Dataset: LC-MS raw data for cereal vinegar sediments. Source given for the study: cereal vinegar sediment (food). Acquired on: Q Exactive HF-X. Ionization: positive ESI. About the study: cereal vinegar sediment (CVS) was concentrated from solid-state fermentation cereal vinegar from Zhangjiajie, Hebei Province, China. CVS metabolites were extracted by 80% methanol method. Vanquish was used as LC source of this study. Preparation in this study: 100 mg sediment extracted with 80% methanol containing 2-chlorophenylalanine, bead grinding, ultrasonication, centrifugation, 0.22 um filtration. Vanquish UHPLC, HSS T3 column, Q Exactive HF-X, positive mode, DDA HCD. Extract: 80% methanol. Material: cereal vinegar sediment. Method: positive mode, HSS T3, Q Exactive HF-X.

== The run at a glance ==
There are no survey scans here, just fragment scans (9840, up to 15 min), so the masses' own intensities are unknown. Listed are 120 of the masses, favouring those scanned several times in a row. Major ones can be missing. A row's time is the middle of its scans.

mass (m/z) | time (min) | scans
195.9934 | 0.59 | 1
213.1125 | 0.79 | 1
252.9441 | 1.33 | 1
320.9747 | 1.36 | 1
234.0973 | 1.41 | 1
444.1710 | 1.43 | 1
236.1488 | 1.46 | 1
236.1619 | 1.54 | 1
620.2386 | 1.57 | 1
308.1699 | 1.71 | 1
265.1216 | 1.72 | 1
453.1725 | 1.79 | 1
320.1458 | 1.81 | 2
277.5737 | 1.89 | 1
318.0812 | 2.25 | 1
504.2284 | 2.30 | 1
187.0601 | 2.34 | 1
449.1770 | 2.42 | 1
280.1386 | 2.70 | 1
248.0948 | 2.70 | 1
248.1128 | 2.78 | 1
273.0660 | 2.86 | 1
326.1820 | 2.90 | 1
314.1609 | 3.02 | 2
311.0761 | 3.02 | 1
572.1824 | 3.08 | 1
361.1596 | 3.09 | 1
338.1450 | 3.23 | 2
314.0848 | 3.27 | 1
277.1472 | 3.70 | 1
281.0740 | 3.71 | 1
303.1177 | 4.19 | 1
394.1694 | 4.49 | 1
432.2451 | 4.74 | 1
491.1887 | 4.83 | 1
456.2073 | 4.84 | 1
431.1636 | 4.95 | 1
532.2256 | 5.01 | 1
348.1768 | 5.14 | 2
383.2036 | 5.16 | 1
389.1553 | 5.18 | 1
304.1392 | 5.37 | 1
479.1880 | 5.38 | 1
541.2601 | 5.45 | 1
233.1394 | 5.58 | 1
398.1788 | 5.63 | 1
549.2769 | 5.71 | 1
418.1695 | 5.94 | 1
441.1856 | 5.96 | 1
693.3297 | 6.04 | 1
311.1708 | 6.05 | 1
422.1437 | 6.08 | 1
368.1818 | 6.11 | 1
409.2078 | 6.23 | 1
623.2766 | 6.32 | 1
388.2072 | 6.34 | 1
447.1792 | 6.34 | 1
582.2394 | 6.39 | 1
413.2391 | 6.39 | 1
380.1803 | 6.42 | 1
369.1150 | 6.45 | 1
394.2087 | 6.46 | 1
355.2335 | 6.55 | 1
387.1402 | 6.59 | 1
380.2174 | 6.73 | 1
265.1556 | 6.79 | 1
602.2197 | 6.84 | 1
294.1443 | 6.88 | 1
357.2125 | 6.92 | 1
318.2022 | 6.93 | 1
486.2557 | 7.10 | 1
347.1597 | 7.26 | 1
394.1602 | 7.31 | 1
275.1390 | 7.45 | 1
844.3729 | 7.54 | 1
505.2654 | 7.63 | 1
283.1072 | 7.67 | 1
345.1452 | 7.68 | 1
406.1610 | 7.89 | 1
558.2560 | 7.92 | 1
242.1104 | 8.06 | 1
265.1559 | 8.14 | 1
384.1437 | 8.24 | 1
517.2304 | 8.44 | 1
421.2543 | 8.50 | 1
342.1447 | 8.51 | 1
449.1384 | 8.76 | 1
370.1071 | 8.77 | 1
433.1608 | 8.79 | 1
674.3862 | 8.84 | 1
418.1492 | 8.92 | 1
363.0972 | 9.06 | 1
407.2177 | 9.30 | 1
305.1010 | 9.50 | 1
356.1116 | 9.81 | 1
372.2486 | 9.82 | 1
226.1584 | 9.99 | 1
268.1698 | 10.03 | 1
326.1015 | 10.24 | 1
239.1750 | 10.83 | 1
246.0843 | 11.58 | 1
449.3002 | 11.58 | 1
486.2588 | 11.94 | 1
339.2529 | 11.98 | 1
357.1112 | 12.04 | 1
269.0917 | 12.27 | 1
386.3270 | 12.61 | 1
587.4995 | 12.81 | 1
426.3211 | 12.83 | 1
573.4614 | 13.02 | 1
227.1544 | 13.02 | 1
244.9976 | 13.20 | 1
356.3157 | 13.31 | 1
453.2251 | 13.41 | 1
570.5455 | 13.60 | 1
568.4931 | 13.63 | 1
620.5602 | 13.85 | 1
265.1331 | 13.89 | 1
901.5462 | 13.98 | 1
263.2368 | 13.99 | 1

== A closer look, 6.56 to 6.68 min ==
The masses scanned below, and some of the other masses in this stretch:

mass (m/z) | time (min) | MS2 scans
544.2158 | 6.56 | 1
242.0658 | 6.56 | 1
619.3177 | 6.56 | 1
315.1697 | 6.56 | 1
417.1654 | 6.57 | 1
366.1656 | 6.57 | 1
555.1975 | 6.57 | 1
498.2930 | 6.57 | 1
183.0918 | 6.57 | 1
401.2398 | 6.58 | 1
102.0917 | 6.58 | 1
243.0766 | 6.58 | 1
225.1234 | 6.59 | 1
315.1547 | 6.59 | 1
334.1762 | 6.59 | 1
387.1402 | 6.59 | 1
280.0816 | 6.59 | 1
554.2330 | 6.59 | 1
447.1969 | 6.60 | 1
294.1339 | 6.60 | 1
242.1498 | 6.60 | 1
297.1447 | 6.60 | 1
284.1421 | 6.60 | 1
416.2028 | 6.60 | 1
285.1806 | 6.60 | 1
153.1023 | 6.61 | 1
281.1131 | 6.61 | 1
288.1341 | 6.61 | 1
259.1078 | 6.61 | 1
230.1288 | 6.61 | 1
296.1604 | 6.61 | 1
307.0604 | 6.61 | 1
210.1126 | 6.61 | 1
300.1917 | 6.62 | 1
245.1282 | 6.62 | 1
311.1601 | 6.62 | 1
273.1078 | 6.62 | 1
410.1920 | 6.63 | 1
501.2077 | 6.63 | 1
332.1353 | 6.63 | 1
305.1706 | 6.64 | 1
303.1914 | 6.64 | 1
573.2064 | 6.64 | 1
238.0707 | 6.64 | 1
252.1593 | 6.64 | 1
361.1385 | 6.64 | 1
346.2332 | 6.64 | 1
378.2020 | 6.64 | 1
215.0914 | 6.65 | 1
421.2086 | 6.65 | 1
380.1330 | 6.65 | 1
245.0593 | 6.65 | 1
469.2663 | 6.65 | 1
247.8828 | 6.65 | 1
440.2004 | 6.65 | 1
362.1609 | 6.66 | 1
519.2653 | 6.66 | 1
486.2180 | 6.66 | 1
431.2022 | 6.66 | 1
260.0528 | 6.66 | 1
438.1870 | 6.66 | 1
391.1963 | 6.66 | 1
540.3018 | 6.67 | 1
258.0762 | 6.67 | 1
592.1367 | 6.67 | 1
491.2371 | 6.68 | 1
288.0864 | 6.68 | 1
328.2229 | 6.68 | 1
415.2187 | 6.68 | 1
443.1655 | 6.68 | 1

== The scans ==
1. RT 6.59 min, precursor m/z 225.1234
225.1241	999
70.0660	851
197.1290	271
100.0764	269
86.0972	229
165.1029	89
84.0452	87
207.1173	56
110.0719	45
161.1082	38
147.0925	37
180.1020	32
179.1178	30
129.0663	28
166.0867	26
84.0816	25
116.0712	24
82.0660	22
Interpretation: The ion is C11H17N2O3+. Estimated probability 0.97.
Peaks: 70.0660 = C4H8N+; 84.0452 = C4H6NO+; 86.0972 = C5H12N+; 100.0764 = C5H10NO+; 147.0925 = C9H11N2+ (C2H6O3 lost); 161.1082 = C10H13N2+ (CH2O2 + H2O lost); 165.1029 = C9H13N2O+ (C2H4O2 lost); 197.1290 = C10H17N2O2+ (CO lost); 225.1241 = precursor

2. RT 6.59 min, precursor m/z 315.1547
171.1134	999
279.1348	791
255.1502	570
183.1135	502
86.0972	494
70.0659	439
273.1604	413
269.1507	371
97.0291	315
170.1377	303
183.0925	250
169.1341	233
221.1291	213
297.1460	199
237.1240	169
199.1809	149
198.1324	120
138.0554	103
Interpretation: The ion is C14H23N2O6+. Estimated probability 0.96.
Peaks: 70.0659 = C4H8N+; 86.0972 = C5H12N+; 97.0291 = C5H5O2+; 138.0554 = C7H8NO2+; 169.1341 = C9H17N2O+; 171.1134 = C8H15N2O2+; 183.0925 = C12H11N2+; 183.1135 = C9H15N2O2+; 199.1809 = C11H23N2O+; 221.1291 = C12H17N2O2+ (C2H6O4 lost); 237.1240 = C12H17N2O3+ (C2H6O3 lost); 269.1507 = C13H21N2O4+ (CH2O2 lost); 279.1348 = C14H19N2O4+ (2 H2O lost); 297.1460 = C14H21N2O5+ (H2O lost)

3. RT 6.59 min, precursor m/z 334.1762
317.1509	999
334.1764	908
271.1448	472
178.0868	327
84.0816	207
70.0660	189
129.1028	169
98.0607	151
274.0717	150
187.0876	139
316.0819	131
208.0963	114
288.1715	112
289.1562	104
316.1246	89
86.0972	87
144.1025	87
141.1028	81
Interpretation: Tentative composition C17H24N3O4+. Estimated probability 0.84.
Peaks: 70.0660 = C4H8N+; 84.0816 = C5H10N+; 86.0972 = C5H12N+; 98.0607 = C5H8NO+; 129.1028 = C6H13N2O+; 141.1028 = C7H13N2O+; 144.1025 = C7H14NO2+; 178.0868 = C10H12NO2+; 187.0876 = C11H11N2O+; 271.1448 = C16H19N2O2+ (CH5NO2 lost); 288.1715 = C16H22N3O2+ (CH2O2 lost); 289.1562 = C16H21N2O3+ (CH3NO lost); 317.1509 = C17H21N2O4+ (NH3 lost); 334.1764 = precursor

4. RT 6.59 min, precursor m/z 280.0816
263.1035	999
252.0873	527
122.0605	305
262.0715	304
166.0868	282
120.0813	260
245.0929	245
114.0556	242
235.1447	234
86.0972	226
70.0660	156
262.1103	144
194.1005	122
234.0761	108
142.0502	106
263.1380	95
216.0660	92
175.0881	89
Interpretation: Neutral losses: H2O to 262.0715, CO to 252.0873. Fragments with one fitting formula: 142.0502 C6H8NO3+, 122.0605 C7H8NO+, 120.0813 C8H10N+, 114.0556 C5H8NO2+, 86.0972 C5H12N+, 70.0660 C4H8N+. Possible markers: 120.0813 (phenylalanine immonium), 86.0972 (leucine or isoleucine immonium), 70.0660 (proline immonium). Formula: undetermined. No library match.

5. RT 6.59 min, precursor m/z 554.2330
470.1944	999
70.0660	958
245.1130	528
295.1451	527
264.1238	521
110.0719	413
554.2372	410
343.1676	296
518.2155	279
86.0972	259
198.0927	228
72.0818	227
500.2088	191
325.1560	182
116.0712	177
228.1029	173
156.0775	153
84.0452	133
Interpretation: C25H36N3O11+; most likely C25H35N3O11 as [M+H]+. No structure assigned. Estimated probability 0.97.
Peaks: 70.0660 = C4H8N+; 72.0818 = C4H10N+; 84.0452 = C4H6NO+; 86.0972 = C5H12N+; 110.0719 = C5H8N3+; 116.0712 = C5H10NO2+; 156.0775 = C6H10N3O2+; 198.0927 = C13H12NO+; 228.1029 = C14H14NO2+; 264.1238 = C14H18NO4+; 295.1451 = C18H19N2O2+; 325.1560 = C19H21N2O3+; 343.1676 = C19H23N2O4+; 470.1944 = C24H28N3O7+; 518.2155 = C25H32N3O9+ (2 H2O lost); 554.2372 = precursor

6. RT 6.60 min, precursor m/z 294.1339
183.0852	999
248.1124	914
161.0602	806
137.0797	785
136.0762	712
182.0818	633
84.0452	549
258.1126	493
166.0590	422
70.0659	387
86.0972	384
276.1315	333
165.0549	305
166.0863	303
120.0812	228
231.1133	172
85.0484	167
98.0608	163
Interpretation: C15H20NO5+; most likely C15H19NO5 as [M+H]+. No structure assigned.

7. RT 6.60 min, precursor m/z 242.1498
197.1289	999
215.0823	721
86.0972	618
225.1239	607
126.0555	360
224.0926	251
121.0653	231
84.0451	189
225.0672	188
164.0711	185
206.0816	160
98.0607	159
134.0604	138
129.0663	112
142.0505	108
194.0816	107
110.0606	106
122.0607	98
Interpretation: The ion is C11H20N3O3+. Estimated probability 0.97.
Peaks: 84.0451 = C4H6NO+; 86.0972 = C5H12N+; 98.0607 = C5H8NO+; 110.0606 = C6H8NO+; 121.0653 = C8H9O+; 122.0607 = C7H8NO+; 126.0555 = C6H8NO2+; 129.0663 = C5H9N2O2+; 134.0604 = C8H8NO+; 142.0505 = C6H8NO3+; 164.0711 = C9H10NO2+; 197.1289 = C10H17N2O2+ (CH3NO lost); 225.1239 = C11H17N2O3+ (NH3 lost)

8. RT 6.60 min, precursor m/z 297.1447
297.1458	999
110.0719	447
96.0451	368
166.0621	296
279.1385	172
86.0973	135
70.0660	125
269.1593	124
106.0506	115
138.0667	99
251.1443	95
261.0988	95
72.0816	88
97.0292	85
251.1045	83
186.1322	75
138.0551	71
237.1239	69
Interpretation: Tentative composition C14H21N2O5+. This scan alone may not settle the call. Estimated probability 0.86.
Peaks: 70.0660 = C4H8N+; 72.0816 = C4H10N+; 86.0973 = C5H12N+; 96.0451 = C5H6NO+; 97.0292 = C5H5O2+; 106.0506 = C3H8NO3+; 138.0551 = C7H8NO2+; 237.1239 = C12H17N2O3+ (C2H4O2 lost); 251.1045 = C12H15N2O4+ (C2H6O lost); 297.1458 = precursor

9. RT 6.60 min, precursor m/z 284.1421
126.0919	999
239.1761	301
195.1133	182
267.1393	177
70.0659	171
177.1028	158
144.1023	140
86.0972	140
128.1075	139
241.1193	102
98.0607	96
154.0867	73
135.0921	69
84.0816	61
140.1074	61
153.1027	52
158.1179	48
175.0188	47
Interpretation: Fragments with one fitting formula: 154.0867 C8H12NO2+, 153.1027 C8H13N2O+, 144.1023 C7H14NO2+, 140.1074 C8H14NO+, 135.0921 C8H11N2+, 128.1075 C7H14NO+, 126.0919 C7H12NO+, 98.0607 C5H8NO+, 86.0972 C5H12N+, 84.0816 C5H10N+, 70.0659 C4H8N+. Possible markers: 70.0659 (proline immonium). Formula: undetermined. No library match.

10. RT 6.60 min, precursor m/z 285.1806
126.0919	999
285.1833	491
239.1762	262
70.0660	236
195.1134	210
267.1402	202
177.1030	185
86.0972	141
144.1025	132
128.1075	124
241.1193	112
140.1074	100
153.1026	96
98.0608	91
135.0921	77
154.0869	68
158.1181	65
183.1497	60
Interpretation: C14H25N2O4+; most likely C14H24N2O4 as [M+H]+. No structure assigned. Estimated probability 0.86.
Peaks: 70.0660 = C4H8N+; 86.0972 = C5H12N+; 98.0608 = C5H8NO+; 126.0919 = C7H12NO+; 128.1075 = C7H14NO+; 135.0921 = C8H11N2+; 140.1074 = C8H14NO+; 144.1025 = C7H14NO2+; 153.1026 = C8H13N2O+; 154.0869 = C8H12NO2+; 158.1181 = C8H16NO2+; 183.1497 = C10H19N2O+; 195.1134 = C10H15N2O2+ (C4H10O2 lost); 239.1762 = C13H23N2O2+ (CH2O2 lost); 241.1193 = C11H17N2O4+ (C3H8 lost); 285.1833 = precursor

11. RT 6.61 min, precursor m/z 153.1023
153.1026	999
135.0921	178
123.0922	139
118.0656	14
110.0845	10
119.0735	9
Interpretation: The ion is C8H13N2O+. Estimated probability 1.00.
Peaks: 118.0656 = C8H8N+ (H2O + NH3 lost); 123.0922 = C7H11N2+ (CH2O lost); 135.0921 = C8H11N2+ (H2O lost); 153.1026 = precursor

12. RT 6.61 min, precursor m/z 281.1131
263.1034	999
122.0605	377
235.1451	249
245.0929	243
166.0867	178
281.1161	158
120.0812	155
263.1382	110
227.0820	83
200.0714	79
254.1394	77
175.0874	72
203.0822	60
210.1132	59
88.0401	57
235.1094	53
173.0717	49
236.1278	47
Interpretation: [M+H]+ of C13H16N2O5; probably Asp-Phe, NC(CC(=O)O)C(=O)NC(Cc1ccccc1)C(=O)O or a near isomer. Estimated probability 0.80.
Peaks: 88.0401 = C3H6NO2+; 120.0812 = C8H10N+; 122.0605 = C7H8NO+; 166.0867 = C9H12NO2+; 173.0717 = C10H9N2O+; 175.0874 = C10H11N2O+; 200.0714 = C12H10NO2+; 203.0822 = C11H11N2O2+ (C2H6O3 lost); 210.1132 = C11H16NO3+ (C2HNO2 lost); 227.0820 = C13H11N2O2+ (3 H2O lost); 235.1094 = C12H15N2O3+ (CH2O2 lost); 245.0929 = C13H13N2O3+ (2 H2O lost); 263.1034 = C13H15N2O4+ (H2O lost); 281.1161 = precursor

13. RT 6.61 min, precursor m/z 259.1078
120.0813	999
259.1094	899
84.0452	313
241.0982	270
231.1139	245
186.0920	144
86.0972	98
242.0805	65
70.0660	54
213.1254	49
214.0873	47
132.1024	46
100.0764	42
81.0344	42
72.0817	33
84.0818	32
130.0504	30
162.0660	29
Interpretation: The ion is C14H15N2O3+. Estimated probability 1.00.
Peaks: 70.0660 = C4H8N+; 81.0344 = C5H5O+; 84.0452 = C4H6NO+; 100.0764 = C5H10NO+; 120.0813 = C8H10N+; 186.0920 = C12H12NO+ (C2H3NO2 lost); 214.0873 = C13H12NO2+ (CH3NO lost); 231.1139 = C13H15N2O2+ (CO lost); 241.0982 = C14H13N2O2+ (H2O lost); 259.1094 = precursor

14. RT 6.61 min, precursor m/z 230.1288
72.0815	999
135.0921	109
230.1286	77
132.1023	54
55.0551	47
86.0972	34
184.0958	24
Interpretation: Ion C13H16N3O+; neutral C13H15N3O, RDBE 8; structure open.
Peaks: 55.0551 = C4H7+; 72.0815 = C4H10N+; 135.0921 = C8H11N2+ (C5H5NO lost); 230.1286 = precursor

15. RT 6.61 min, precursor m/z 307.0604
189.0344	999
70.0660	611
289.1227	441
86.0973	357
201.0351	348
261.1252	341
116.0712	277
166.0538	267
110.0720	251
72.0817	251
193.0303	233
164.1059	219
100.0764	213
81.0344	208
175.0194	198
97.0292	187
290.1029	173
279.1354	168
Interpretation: Neutral losses: C5H8O4 to 175.0194. Fragments with one fitting formula: 116.0712 C5H10NO2+, 110.0720 C5H8N3+, 100.0764 C5H10NO+, 97.0292 C5H5O2+, 86.0973 C5H12N+, 70.0660 C4H8N+. Possible markers: 110.0720 (histidine immonium), 86.0973 (leucine or isoleucine immonium), 70.0660 (proline immonium). Formula: undetermined. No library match.

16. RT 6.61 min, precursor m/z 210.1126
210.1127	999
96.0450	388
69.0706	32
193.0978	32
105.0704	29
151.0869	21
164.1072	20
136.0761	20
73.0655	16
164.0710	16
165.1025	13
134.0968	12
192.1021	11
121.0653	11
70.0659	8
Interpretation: Tentative composition C11H16NO3+. Estimated probability 0.58.
Peaks: 69.0706 = C5H9+; 73.0655 = C4H9O+; 96.0450 = C5H6NO+; 105.0704 = C8H9+; 136.0761 = C8H10NO+ (C3H6O2 lost); 164.0710 = C9H10NO2+ (C2H6O lost); 164.1072 = C10H14NO+ (CH2O2 lost); 210.1127 = precursor

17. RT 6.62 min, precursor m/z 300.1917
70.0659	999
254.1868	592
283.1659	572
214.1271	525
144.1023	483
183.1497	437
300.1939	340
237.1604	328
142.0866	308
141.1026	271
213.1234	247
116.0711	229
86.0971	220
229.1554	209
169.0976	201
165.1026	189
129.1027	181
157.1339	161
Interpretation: C14H26N3O4+; most likely C14H25N3O4 as [M+H]+. No structure assigned. Estimated probability 0.95.
Peaks: 70.0659 = C4H8N+; 86.0971 = C5H12N+; 116.0711 = C5H10NO2+; 129.1027 = C6H13N2O+; 141.1026 = C7H13N2O+; 142.0866 = C7H12NO2+; 144.1023 = C7H14NO2+; 157.1339 = C8H17N2O+; 165.1026 = C9H13N2O+; 169.0976 = C8H13N2O2+; 183.1497 = C10H19N2O+; 213.1234 = C10H17N2O3+ (C4H9NO lost); 229.1554 = C11H21N2O3+ (C3H5NO lost); 237.1604 = C13H21N2O2+ (CH5NO2 lost); 254.1868 = C13H24N3O2+ (CH2O2 lost); 283.1659 = C14H23N2O4+ (NH3 lost); 300.1939 = precursor

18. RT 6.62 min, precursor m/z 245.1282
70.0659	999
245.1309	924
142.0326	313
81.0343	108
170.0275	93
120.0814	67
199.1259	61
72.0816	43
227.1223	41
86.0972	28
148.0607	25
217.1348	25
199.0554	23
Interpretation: C14H17N2O2+; most likely C14H16N2O2 as [M+H]+. No structure assigned. Estimated probability 0.74.
Peaks: 70.0659 = C4H8N+; 72.0816 = C4H10N+; 81.0343 = C5H5O+; 120.0814 = C8H10N+; 245.1309 = precursor
Structure candidates for C14H16N2O2 [M+H]+, most likely first: cyclo(L-Phe-D-Pro), O=C1NC(Cc2ccccc2)C(=O)N2CCCC12 0.43; something else 0.57

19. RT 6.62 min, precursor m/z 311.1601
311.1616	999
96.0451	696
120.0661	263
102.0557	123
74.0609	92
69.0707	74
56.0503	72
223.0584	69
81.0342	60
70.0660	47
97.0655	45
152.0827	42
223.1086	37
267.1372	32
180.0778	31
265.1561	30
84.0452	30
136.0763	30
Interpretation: C15H23N2O5+; most likely C15H22N2O5 as [M+H]+. No structure assigned. Estimated probability 0.82.
Peaks: 56.0503 = C3H6N+; 69.0707 = C5H9+; 70.0660 = C4H8N+; 74.0609 = C3H8NO+; 81.0342 = C5H5O+; 84.0452 = C4H6NO+; 96.0451 = C5H6NO+; 97.0655 = C6H9O+; 102.0557 = C4H8NO2+; 120.0661 = C4H10NO3+; 136.0763 = C8H10NO+; 223.1086 = C11H15N2O3+ (C4H8O2 lost); 265.1561 = C14H21N2O3+ (CH2O2 lost); 311.1616 = precursor

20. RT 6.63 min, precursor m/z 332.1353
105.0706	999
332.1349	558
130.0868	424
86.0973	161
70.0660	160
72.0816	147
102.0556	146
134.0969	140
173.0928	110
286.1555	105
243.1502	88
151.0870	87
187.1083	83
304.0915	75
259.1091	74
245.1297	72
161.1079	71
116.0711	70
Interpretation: Fragments with one fitting formula: 173.0928 C7H13N2O3+, 161.1079 C10H13N2+, 151.0870 C8H11N2O+, 134.0969 C9H12N+, 130.0868 C6H12NO2+, 116.0711 C5H10NO2+, 105.0706 C8H9+, 102.0556 C4H8NO2+, 86.0973 C5H12N+, 72.0816 C4H10N+, 70.0660 C4H8N+. Possible markers: 86.0973 (leucine or isoleucine immonium), 70.0660 (proline immonium). Tentative formulas, best first: C15H18N5O4+ 0.32. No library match.

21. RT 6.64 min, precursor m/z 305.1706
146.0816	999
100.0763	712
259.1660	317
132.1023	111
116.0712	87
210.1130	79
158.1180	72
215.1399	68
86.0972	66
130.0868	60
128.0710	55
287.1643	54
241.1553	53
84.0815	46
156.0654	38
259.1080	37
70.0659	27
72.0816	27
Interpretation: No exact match. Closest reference: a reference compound, CC(NC(C(=O)O)C(C)O)C(=O)O ([M+H]+ 192.0866), shifted by +113.0841 (+C6H11NO). (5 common, 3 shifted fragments) Formula C13H24N2O6, [M+H]+. Treat the relationship as a lead only.
Peaks: 84.0815 = C5H10N+; 100.0763 = C5H10NO+; 128.0710 = C6H10NO2+; 146.0816 = C6H12NO3+; 156.0654 = C7H10NO3+; 215.1399 = C10H19N2O3+ (C3H6O3 lost); 241.1553 = C12H21N2O3+ (CH2O2 + H2O lost); 259.1660 = C12H23N2O4+ (CH2O2 lost)

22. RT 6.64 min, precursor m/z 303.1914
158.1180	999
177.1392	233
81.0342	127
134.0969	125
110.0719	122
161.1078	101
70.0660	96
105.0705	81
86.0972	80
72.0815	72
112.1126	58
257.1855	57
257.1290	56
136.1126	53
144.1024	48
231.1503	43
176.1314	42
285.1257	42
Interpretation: C14H27N2O5+; most likely C14H26N2O5 as [M+H]+. No structure assigned. Estimated probability 0.98. Class: Carboxylic acids and derivatives.
Peaks: 70.0660 = C4H8N+; 72.0815 = C4H10N+; 81.0342 = C5H5O+; 86.0972 = C5H12N+; 105.0705 = C8H9+; 112.1126 = C7H14N+; 134.0969 = C9H12N+; 136.1126 = C9H14N+; 144.1024 = C7H14NO2+; 158.1180 = C8H16NO2+; 161.1078 = C10H13N2+; 177.1392 = C11H17N2+; 231.1503 = C14H19N2O+

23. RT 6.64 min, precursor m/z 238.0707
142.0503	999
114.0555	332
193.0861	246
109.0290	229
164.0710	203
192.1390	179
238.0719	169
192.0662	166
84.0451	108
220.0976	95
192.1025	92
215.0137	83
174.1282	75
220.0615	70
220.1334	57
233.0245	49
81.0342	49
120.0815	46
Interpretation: Tentatively O=C(CN1C(=O)CCC1C(=O)O)c1ccco1 or a related isomer (C11H11NO5, [M+H]+). Estimated probability 0.52.
Peaks: 81.0342 = C5H5O+; 84.0451 = C4H6NO+; 109.0290 = C6H5O2+; 114.0555 = C5H8NO2+; 120.0815 = C8H10N+; 142.0503 = C6H8NO3+ (C5H4O2 lost); 164.0710 = C9H10NO2+ (C2H2O3 lost); 192.0662 = C10H10NO3+ (CH2O2 lost); 220.0615 = C11H10NO4+ (H2O lost); 238.0719 = precursor
Structure candidates for C11H11NO5 [M+H]+, most likely first: O=C(CN1C(=O)CCC1C(=O)O)c1ccco1 0.33; something else 0.67

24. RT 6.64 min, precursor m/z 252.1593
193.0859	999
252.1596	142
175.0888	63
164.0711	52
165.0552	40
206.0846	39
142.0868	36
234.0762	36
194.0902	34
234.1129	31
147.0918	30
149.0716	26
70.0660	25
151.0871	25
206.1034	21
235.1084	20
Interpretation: The ion is C14H22NO3+. Estimated probability 0.99.
Peaks: 164.0711 = C9H10NO2+ (C5H12O lost); 165.0552 = C9H9O3+ (C5H13N lost); 193.0859 = C11H13O3+ (C3H9N lost); 252.1596 = precursor

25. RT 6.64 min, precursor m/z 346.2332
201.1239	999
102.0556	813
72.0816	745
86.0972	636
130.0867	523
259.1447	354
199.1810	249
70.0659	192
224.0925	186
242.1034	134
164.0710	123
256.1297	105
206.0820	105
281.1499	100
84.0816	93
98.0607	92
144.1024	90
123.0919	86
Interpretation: C16H32N3O5+; most likely C16H31N3O5 as [M+H]+. No structure assigned. Estimated probability 0.99.
Peaks: 70.0659 = C4H8N+; 72.0816 = C4H10N+; 84.0816 = C5H10N+; 86.0972 = C5H12N+; 98.0607 = C5H8NO+; 102.0556 = C4H8NO2+; 123.0919 = C7H11N2+; 130.0867 = C6H12NO2+; 144.1024 = C7H14NO2+; 164.0710 = C9H10NO2+; 199.1810 = C11H23N2O+; 201.1239 = C9H17N2O3+

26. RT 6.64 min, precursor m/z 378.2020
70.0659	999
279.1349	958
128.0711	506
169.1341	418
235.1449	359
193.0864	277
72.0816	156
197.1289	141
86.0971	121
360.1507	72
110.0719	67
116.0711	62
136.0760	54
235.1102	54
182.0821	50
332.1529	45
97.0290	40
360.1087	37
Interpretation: C19H28N3O5+; most likely C19H27N3O5 as [M+H]+. No structure assigned. This scan alone may not settle the call. Estimated probability 0.86.
Peaks: 70.0659 = C4H8N+; 72.0816 = C4H10N+; 86.0971 = C5H12N+; 97.0290 = C5H5O2+; 110.0719 = C5H8N3+; 116.0711 = C5H10NO2+; 128.0711 = C6H10NO2+; 136.0760 = C8H10NO+; 169.1341 = C9H17N2O+; 182.0821 = C9H12NO3+; 193.0864 = C11H13O3+; 197.1289 = C10H17N2O2+; 235.1449 = C13H19N2O2+; 279.1349 = C14H19N2O4+ (C5H9NO lost)
Structure candidates for C19H27N3O5 [M+H]+, most likely first: Pro-Val-Tyr, CC(C)C(NC(=O)C1CCCN1)C(=O)NC(Cc1ccc(O)cc1)C(=O)O 0.30; something else 0.70

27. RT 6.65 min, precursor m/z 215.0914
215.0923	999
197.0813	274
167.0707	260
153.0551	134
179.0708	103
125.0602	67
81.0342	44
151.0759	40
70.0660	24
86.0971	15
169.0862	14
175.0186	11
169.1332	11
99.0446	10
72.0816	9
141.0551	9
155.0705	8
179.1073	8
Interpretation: C10H15O5+; most likely C10H14O5 as [M+H]+. No structure assigned. Estimated probability 0.98.
Peaks: 81.0342 = C5H5O+; 125.0602 = C7H9O2+ (C3H6O3 lost); 151.0759 = C9H11O2+ (CH2O2 + H2O lost); 153.0551 = C8H9O3+ (C2H6O2 lost); 167.0707 = C9H11O3+ (CH4O2 lost); 169.0862 = C9H13O3+ (CH2O2 lost); 179.0708 = C10H11O3+ (2 H2O lost); 197.0813 = C10H13O4+ (H2O lost); 215.0923 = precursor

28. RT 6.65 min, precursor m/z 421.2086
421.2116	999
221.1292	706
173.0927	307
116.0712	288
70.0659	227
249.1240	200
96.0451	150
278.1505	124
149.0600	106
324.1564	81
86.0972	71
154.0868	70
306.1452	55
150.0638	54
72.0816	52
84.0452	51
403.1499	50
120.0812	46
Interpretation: Fragments with one fitting formula: 173.0927 C7H13N2O3+, 154.0868 C8H12NO2+, 120.0812 C8H10N+, 116.0712 C5H10NO2+, 96.0451 C5H6NO+, 86.0972 C5H12N+, 84.0452 C4H6NO+, 72.0816 C4H10N+, 70.0659 C4H8N+. Possible markers: 70.0659 (proline immonium). Formula: undetermined. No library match.

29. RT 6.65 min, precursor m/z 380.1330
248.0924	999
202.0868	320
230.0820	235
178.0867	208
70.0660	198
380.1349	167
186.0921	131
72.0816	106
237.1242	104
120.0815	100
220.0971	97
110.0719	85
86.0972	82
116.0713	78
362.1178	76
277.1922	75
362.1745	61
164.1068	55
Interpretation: Tentative composition C18H22NO8+. Estimated probability 0.78.
Peaks: 70.0660 = C4H8N+; 72.0816 = C4H10N+; 86.0972 = C5H12N+; 116.0713 = C5H10NO2+; 120.0815 = C8H10N+; 164.1068 = C10H14NO+; 178.0867 = C10H12NO2+; 186.0921 = C12H12NO+; 202.0868 = C12H12NO2+; 220.0971 = C12H14NO3+; 230.0820 = C13H12NO3+; 248.0924 = C13H14NO4+; 380.1349 = precursor

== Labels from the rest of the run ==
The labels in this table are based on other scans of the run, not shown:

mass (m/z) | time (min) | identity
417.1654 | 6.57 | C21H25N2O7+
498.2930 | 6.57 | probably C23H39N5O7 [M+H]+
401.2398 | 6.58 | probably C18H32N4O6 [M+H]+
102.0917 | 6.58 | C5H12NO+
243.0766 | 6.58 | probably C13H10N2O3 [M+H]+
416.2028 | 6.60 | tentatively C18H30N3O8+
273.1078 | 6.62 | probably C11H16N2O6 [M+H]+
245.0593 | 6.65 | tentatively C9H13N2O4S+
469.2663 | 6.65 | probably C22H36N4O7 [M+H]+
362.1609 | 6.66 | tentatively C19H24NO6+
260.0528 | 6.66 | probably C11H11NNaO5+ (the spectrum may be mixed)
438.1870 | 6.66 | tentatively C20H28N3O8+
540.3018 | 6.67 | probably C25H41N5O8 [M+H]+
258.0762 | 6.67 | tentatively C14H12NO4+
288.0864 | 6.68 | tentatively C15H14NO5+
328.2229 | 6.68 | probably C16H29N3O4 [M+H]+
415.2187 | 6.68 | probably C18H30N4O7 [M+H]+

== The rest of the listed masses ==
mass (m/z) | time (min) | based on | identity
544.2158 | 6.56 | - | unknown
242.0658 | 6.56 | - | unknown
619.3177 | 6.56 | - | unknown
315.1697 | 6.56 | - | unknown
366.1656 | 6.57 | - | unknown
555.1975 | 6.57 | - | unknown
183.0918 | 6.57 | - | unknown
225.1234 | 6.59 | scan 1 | C11H17N2O3+
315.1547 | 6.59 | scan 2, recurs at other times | C14H23N2O6+ (perhaps background, or a peak's tail)
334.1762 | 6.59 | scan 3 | tentatively C17H24N3O4+
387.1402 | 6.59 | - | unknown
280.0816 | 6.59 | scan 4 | unknown
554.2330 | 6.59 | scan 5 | probably C25H35N3O11 [M+H]+
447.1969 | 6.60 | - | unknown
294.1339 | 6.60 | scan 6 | probably C15H19NO5 [M+H]+
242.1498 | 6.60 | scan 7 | C11H20N3O3+
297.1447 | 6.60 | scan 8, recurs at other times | tentatively C14H21N2O5+ (perhaps background, or a peak's tail)
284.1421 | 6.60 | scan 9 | unknown
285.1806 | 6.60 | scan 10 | probably C14H24N2O4 [M+H]+
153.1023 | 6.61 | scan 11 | C8H13N2O+
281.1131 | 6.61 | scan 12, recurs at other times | likely Asp-Phe or an isomer, C13H16N2O5 [M+H]+ (perhaps background, or a peak's tail)
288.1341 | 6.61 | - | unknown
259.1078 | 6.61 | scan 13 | C14H15N2O3+
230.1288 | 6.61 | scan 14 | C13H16N3O+
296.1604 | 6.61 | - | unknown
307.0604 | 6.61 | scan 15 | unknown
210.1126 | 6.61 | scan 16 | tentatively C11H16NO3+
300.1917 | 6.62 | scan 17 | probably C14H25N3O4 [M+H]+
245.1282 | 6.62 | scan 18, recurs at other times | probably C14H16N2O2 [M+H]+ (perhaps background, or a peak's tail)
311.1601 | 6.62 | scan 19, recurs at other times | probably C15H22N2O5 [M+H]+ (perhaps background, or a peak's tail)
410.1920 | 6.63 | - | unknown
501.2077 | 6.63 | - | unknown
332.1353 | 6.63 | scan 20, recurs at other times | unknown (perhaps background, or a peak's tail)
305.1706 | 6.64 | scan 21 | probably C13H24N2O6 [M+H]+
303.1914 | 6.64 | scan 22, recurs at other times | probably C14H26N2O5 [M+H]+ (perhaps background, or a peak's tail)
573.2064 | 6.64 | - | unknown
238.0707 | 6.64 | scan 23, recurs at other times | tentatively O=C(CN1C(=O)CCC1C(=O)O)c1ccco1 or an isomer, C11H11NO5 [M+H]+ (perhaps background, or a peak's tail)
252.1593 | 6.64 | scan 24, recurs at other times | C14H22NO3+ (perhaps background, or a peak's tail)
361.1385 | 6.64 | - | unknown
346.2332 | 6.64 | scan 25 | probably C16H31N3O5 [M+H]+
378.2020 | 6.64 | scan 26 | probably C19H27N3O5 [M+H]+
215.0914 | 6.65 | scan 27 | probably C10H14O5 [M+H]+
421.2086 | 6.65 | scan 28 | unknown
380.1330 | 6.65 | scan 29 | tentatively C18H22NO8+
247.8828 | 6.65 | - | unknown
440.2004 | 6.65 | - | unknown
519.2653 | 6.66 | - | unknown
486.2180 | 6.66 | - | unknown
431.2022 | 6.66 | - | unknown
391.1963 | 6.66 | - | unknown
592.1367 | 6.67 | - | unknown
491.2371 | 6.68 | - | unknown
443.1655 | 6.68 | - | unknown